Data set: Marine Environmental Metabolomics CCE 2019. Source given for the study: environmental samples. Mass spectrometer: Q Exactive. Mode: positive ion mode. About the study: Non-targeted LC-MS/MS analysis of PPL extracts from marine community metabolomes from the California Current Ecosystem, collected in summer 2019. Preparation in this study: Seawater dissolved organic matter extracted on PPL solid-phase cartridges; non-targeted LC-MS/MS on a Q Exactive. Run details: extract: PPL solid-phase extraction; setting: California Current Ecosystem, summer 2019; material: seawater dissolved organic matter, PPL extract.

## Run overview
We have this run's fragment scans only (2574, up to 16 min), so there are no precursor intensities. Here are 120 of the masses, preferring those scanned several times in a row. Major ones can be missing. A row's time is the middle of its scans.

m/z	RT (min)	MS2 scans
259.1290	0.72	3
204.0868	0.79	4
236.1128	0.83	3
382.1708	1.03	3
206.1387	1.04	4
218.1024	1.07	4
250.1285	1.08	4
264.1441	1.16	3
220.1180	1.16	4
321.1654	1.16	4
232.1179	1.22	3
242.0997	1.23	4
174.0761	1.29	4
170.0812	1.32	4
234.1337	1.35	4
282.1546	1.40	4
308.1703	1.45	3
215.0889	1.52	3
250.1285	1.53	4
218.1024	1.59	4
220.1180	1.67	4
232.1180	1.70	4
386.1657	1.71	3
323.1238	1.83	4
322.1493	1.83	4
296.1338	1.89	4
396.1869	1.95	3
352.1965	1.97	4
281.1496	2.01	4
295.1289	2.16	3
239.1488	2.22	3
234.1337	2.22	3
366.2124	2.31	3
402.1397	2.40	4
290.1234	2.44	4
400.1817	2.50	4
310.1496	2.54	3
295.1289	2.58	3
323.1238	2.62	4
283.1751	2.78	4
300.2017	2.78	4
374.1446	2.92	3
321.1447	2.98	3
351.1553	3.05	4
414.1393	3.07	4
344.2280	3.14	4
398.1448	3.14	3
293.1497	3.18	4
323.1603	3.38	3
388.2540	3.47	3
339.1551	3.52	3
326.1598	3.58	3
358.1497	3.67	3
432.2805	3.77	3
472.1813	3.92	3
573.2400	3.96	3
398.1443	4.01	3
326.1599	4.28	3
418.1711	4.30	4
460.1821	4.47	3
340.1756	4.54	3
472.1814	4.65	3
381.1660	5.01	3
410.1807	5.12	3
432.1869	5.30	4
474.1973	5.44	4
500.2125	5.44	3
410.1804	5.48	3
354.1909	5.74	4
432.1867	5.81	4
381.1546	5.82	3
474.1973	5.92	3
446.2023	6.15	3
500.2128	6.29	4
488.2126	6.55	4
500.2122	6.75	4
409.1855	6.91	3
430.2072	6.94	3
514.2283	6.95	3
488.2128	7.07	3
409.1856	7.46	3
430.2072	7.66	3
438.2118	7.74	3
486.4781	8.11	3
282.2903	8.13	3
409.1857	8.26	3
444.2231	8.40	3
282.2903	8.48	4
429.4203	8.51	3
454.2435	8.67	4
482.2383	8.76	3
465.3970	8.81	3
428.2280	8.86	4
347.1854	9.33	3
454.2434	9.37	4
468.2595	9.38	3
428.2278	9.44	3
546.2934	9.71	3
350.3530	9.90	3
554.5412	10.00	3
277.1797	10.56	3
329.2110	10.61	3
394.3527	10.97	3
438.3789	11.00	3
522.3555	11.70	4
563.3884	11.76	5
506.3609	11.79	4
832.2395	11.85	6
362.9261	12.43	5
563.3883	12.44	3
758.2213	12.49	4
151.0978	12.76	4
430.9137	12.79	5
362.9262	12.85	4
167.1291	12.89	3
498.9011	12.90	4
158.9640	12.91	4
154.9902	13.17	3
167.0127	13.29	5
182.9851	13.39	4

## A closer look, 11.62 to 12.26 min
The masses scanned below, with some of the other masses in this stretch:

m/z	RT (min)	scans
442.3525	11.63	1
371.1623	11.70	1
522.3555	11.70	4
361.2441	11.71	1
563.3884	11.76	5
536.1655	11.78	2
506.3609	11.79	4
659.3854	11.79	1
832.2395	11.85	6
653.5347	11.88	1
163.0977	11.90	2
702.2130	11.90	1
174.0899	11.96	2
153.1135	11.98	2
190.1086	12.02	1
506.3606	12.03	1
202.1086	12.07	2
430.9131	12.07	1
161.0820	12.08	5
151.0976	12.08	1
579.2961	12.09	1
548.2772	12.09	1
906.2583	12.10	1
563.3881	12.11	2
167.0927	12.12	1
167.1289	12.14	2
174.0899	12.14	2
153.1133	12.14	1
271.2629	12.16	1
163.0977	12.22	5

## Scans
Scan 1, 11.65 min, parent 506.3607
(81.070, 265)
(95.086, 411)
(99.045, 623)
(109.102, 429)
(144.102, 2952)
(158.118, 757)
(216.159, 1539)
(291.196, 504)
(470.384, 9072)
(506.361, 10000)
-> Neutral losses: HCl to 470.384. Fragments with one fitting formula: 158.118 C8H16NO2+, 144.102 C7H14NO2+, 99.045 C5H7O2+. Formula: undetermined. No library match.

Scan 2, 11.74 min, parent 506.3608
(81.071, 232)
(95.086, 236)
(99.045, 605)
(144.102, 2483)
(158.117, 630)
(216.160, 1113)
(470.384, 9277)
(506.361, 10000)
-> Neutral losses: HCl to 470.384. Fragments with one fitting formula: 144.102 C7H14NO2+, 99.045 C5H7O2+. Formula: undetermined. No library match.

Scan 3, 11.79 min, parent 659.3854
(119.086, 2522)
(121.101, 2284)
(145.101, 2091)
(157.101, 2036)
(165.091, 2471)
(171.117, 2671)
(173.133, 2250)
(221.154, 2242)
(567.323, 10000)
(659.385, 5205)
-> Fragments with one fitting formula: 173.133 C13H17+, 171.117 C13H15+, 157.101 C12H13+, 145.101 C11H13+, 121.101 C9H13+, 119.086 C9H11+. Formula: undetermined. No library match.

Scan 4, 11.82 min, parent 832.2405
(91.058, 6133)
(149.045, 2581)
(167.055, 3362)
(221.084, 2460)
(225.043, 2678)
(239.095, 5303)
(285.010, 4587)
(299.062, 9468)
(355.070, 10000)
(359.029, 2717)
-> Likely siloxane background ion. (p = 0.95)

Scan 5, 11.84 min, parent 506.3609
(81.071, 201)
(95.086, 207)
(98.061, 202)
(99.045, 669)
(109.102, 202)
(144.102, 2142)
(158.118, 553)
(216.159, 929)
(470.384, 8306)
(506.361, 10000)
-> Fragments with one fitting formula: 158.118 C8H16NO2+, 144.102 C7H14NO2+, 99.045 C5H7O2+. Formula: undetermined. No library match.

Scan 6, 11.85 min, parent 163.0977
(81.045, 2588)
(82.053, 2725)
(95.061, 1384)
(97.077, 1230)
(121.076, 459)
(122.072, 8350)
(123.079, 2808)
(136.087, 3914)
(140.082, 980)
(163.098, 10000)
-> The ion is C8H11N4+. (p = 1.00).
Assigned peaks:
- 81.045 C4H5N2+ (loss of C4H6N2)
- 95.061 C5H7N2+ (loss of C3H4N2)
- 97.077 C5H9N2+ (loss of C3H2N2)
- 121.076 C7H9N2+ (loss of CH2N2)
- 122.072 C6H8N3+ (loss of C2H3N)
- 123.079 C6H9N3+•
- 136.087 C7H10N3+ (loss of HCN)
- 163.098 C8H11N4+ (precursor)

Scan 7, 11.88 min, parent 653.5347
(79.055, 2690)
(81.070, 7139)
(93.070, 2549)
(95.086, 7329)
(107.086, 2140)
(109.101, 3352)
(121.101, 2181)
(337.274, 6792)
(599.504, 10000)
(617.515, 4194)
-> Ion formula probably C39H73O7+.
Assigned peaks:
- 79.055 C6H7+
- 81.070 C6H9+
- 93.070 C7H9+
- 95.086 C7H11+
- 107.086 C8H11+
- 109.101 C8H13+
- 121.101 C9H13+
- 337.274 C21H37O3+
- 599.504 C39H67O4+ (loss of 3 H2O)
- 617.515 C39H69O5+ (loss of 2 H2O)

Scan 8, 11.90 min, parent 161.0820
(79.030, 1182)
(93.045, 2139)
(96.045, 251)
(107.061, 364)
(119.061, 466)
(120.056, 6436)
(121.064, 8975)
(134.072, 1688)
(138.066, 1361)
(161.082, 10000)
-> The ion is C8H9N4+. (p = 1.00).
Assigned peaks:
- 79.030 C4H3N2+ (loss of C4H6N2)
- 93.045 C5H5N2+ (loss of C3H4N2)
- 107.061 C6H7N2+ (loss of C2H2N2)
- 119.061 C7H7N2+ (loss of CH2N2)
- 120.056 C6H6N3+ (loss of C2H3N)
- 121.064 C6H7N3+•
- 134.072 C7H8N3+ (loss of HCN)
- 161.082 C8H9N4+ (precursor)

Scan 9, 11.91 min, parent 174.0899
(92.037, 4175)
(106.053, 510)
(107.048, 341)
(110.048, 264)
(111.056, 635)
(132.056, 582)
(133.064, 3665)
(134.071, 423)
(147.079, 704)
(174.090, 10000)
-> Neutral losses: HCN to 147.079. Fragments with one fitting formula: 134.071 C7H8N3+, 132.056 C7H6N3+. Formula: undetermined. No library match.

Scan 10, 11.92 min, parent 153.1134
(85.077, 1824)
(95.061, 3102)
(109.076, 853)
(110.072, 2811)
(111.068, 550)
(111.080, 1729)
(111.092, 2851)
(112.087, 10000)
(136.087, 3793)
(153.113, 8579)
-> The ion is C7H13N4+. (p = 1.00).
Assigned peaks:
- 85.077 C4H9N2+ (loss of C3H4N2)
- 95.061 C5H7N2+ (loss of C2H6N2)
- 109.076 C6H9N2+ (loss of CH4N2)
- 110.072 C5H8N3+ (loss of C2H5N)
- 111.068 C4H7N4+ (loss of C3H6)
- 111.092 C6H11N2+ (loss of CH2N2)
- 112.087 C5H10N3+ (loss of C2H3N)
- 136.087 C7H10N3+ (loss of NH3)
- 153.113 C7H13N4+ (precursor)

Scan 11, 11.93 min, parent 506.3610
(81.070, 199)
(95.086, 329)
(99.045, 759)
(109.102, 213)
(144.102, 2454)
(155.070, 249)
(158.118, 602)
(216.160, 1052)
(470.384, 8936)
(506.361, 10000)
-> Fragments with one fitting formula: 158.118 C8H16NO2+, 144.102 C7H14NO2+, 99.045 C5H7O2+. Formula: undetermined. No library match.

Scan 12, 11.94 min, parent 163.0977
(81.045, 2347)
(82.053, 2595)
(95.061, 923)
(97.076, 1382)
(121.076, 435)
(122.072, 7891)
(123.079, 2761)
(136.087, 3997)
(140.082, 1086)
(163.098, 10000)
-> The ion is C8H11N4+. (p = 1.00).
Assigned peaks:
- 81.045 C4H5N2+ (loss of C4H6N2)
- 95.061 C5H7N2+ (loss of C3H4N2)
- 97.076 C5H9N2+ (loss of C3H2N2)
- 121.076 C7H9N2+ (loss of CH2N2)
- 122.072 C6H8N3+ (loss of C2H3N)
- 123.079 C6H9N3+•
- 136.087 C7H10N3+ (loss of HCN)
- 163.098 C8H11N4+ (precursor)

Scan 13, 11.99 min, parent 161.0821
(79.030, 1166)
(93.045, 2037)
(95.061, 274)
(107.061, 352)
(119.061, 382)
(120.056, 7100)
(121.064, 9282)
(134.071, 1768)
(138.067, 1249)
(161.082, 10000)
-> The ion is C8H9N4+. (p = 1.00).
Assigned peaks:
- 79.030 C4H3N2+ (loss of C4H6N2)
- 93.045 C5H5N2+ (loss of C3H4N2)
- 119.061 C7H7N2+ (loss of CH2N2)
- 120.056 C6H6N3+ (loss of C2H3N)
- 121.064 C6H7N3+•
- 134.071 C7H8N3+ (loss of HCN)
- 161.082 C8H9N4+ (precursor)

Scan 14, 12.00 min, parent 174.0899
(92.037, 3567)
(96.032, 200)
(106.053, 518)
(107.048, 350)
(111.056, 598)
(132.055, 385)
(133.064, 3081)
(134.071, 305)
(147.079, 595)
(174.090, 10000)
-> Neutral losses: HCN to 147.079. Fragments with one fitting formula: 134.071 C7H8N3+. Formula: undetermined. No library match.

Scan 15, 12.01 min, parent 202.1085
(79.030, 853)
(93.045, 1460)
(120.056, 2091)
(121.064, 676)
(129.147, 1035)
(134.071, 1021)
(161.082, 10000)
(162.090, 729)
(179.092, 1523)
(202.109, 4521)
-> The ion is C10H12N5+. (p = 1.00).
Assigned peaks:
- 79.030 C4H3N2+
- 93.045 C5H5N2+
- 120.056 C6H6N3+ (loss of C4H6N2)
- 134.071 C7H8N3+ (loss of C3H4N2)
- 161.082 C8H9N4+ (loss of C2H3N)
- 202.109 C10H12N5+ (precursor)

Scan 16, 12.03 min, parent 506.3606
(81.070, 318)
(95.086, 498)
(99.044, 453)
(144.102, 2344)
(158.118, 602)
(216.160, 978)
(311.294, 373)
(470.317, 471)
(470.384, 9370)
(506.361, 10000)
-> Neutral losses: HCl to 470.384. Fragments with one fitting formula: 144.102 C7H14NO2+, 95.086 C7H11+. Formula: undetermined. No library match.

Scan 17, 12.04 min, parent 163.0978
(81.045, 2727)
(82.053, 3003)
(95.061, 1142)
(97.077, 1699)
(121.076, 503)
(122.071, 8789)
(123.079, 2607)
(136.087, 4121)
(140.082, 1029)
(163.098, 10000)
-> The ion is C8H11N4+. (p = 1.00).
Assigned peaks:
- 81.045 C4H5N2+ (loss of C4H6N2)
- 95.061 C5H7N2+ (loss of C3H4N2)
- 97.077 C5H9N2+ (loss of C3H2N2)
- 121.076 C7H9N2+ (loss of CH2N2)
- 122.071 C6H8N3+ (loss of C2H3N)
- 123.079 C6H9N3+•
- 136.087 C7H10N3+ (loss of HCN)
- 163.098 C8H11N4+ (precursor)

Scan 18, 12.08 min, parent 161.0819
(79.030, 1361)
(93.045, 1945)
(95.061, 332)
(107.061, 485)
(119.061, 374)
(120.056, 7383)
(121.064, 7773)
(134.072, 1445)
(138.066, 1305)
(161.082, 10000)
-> The ion is C8H9N4+. (p = 1.00).
Assigned peaks:
- 79.030 C4H3N2+ (loss of C4H6N2)
- 93.045 C5H5N2+ (loss of C3H4N2)
- 95.061 C5H7N2+ (loss of C3H2N2)
- 107.061 C6H7N2+ (loss of C2H2N2)
- 119.061 C7H7N2+ (loss of CH2N2)
- 120.056 C6H6N3+ (loss of C2H3N)
- 121.064 C6H7N3+•
- 134.072 C7H8N3+ (loss of HCN)
- 161.082 C8H9N4+ (precursor)

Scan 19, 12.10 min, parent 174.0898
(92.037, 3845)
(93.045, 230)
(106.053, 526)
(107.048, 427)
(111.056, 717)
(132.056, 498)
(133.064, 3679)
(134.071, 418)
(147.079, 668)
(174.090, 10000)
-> Neutral losses: HCN to 147.079. Fragments with one fitting formula: 134.071 C7H8N3+, 132.056 C7H6N3+. Formula: undetermined. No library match.

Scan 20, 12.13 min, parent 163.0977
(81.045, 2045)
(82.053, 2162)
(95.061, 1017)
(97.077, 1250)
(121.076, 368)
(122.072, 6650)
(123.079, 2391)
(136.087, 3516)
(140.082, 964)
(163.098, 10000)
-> The ion is C8H11N4+. (p = 1.00).
Assigned peaks:
- 81.045 C4H5N2+ (loss of C4H6N2)
- 95.061 C5H7N2+ (loss of C3H4N2)
- 97.077 C5H9N2+ (loss of C3H2N2)
- 121.076 C7H9N2+ (loss of CH2N2)
- 122.072 C6H8N3+ (loss of C2H3N)
- 123.079 C6H9N3+•
- 136.087 C7H10N3+ (loss of HCN)
- 163.098 C8H11N4+ (precursor)

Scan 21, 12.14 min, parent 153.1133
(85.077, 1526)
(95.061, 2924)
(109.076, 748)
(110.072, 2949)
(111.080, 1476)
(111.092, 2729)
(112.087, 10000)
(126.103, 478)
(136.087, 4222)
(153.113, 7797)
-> The ion is C7H13N4+. (p = 1.00).
Assigned peaks:
- 85.077 C4H9N2+ (loss of C3H4N2)
- 95.061 C5H7N2+ (loss of C2H6N2)
- 109.076 C6H9N2+ (loss of CH4N2)
- 110.072 C5H8N3+ (loss of C2H5N)
- 111.092 C6H11N2+ (loss of CH2N2)
- 112.087 C5H10N3+ (loss of C2H3N)
- 126.103 C6H12N3+ (loss of HCN)
- 136.087 C7H10N3+ (loss of NH3)
- 153.113 C7H13N4+ (precursor)

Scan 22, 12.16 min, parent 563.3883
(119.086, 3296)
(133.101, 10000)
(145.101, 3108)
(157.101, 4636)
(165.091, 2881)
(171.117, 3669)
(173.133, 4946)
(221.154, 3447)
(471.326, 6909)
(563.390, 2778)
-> Likely formula C40H50O2 ([M+H]+, ion C40H51O2+). (p = 0.80).
Assigned peaks:
- 119.086 C9H11+
- 133.101 C10H13+
- 145.101 C11H13+
- 157.101 C12H13+
- 165.091 C10H13O2+
- 171.117 C13H15+
- 173.133 C13H17+
- 221.154 C14H21O2+
- 471.326 C33H43O2+ (loss of C7H8)
- 563.390 C40H51O2+ (precursor)

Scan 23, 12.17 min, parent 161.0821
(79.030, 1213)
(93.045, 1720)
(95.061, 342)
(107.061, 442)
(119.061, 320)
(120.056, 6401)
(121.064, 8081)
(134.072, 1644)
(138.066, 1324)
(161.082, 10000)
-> The ion is C8H9N4+. (p = 1.00).
Assigned peaks:
- 79.030 C4H3N2+ (loss of C4H6N2)
- 93.045 C5H5N2+ (loss of C3H4N2)
- 95.061 C5H7N2+ (loss of C3H2N2)
- 107.061 C6H7N2+ (loss of C2H2N2)
- 120.056 C6H6N3+ (loss of C2H3N)
- 121.064 C6H7N3+•
- 134.072 C7H8N3+ (loss of HCN)
- 161.082 C8H9N4+ (precursor)

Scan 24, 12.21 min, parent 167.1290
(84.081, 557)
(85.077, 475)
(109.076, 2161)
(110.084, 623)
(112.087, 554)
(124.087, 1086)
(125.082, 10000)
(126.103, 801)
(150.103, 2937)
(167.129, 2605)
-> Likely formula C8H14N4 ([M+H]+, ion C8H15N4+). (p = 0.89).
Assigned peaks:
- 84.081 C5H10N+ (loss of C3H5N3)
- 85.077 C4H9N2+ (loss of C4H6N2)
- 109.076 C6H9N2+ (loss of C2H6N2)
- 112.087 C5H10N3+ (loss of C3H5N)
- 124.087 C6H10N3+ (loss of C2H5N)
- 125.082 C5H9N4+ (loss of C3H6)
- 126.103 C6H12N3+ (loss of C2H3N)
- 150.103 C8H12N3+ (loss of NH3)
- 167.129 C8H15N4+ (precursor)

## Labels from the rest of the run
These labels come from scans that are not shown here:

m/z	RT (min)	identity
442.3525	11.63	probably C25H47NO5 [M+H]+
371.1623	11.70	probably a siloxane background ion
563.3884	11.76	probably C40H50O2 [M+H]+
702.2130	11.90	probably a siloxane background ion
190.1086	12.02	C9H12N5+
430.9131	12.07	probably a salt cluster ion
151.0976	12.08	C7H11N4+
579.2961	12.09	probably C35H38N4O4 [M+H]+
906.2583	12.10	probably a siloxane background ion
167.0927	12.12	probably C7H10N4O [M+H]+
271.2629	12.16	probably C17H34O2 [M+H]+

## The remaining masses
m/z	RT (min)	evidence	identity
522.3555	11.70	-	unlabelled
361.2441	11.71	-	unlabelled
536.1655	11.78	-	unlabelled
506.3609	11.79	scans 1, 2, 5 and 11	unlabelled
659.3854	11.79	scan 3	unlabelled
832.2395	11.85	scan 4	probably a siloxane background ion
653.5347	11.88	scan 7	tentatively C39H73O7+
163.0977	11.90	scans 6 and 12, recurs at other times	C8H11N4+ (perhaps background, or a peak's tail)
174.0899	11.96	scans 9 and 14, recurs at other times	unlabelled (perhaps background, or a peak's tail)
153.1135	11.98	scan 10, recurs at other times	C7H13N4+ (perhaps background, or a peak's tail)
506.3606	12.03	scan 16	unlabelled
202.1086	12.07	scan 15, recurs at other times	C10H12N5+ (perhaps background, or a peak's tail)
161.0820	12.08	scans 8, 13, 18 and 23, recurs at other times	C8H9N4+ (perhaps background, or a peak's tail)
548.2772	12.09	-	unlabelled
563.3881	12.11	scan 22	probably C40H50O2 [M+H]+
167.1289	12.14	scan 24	probably C8H14N4 [M+H]+
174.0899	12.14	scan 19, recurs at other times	unlabelled (perhaps background, or a peak's tail)
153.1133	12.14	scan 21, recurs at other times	C7H13N4+ (perhaps background, or a peak's tail)
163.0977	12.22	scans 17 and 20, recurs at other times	C8H11N4+ (perhaps background, or a peak's tail)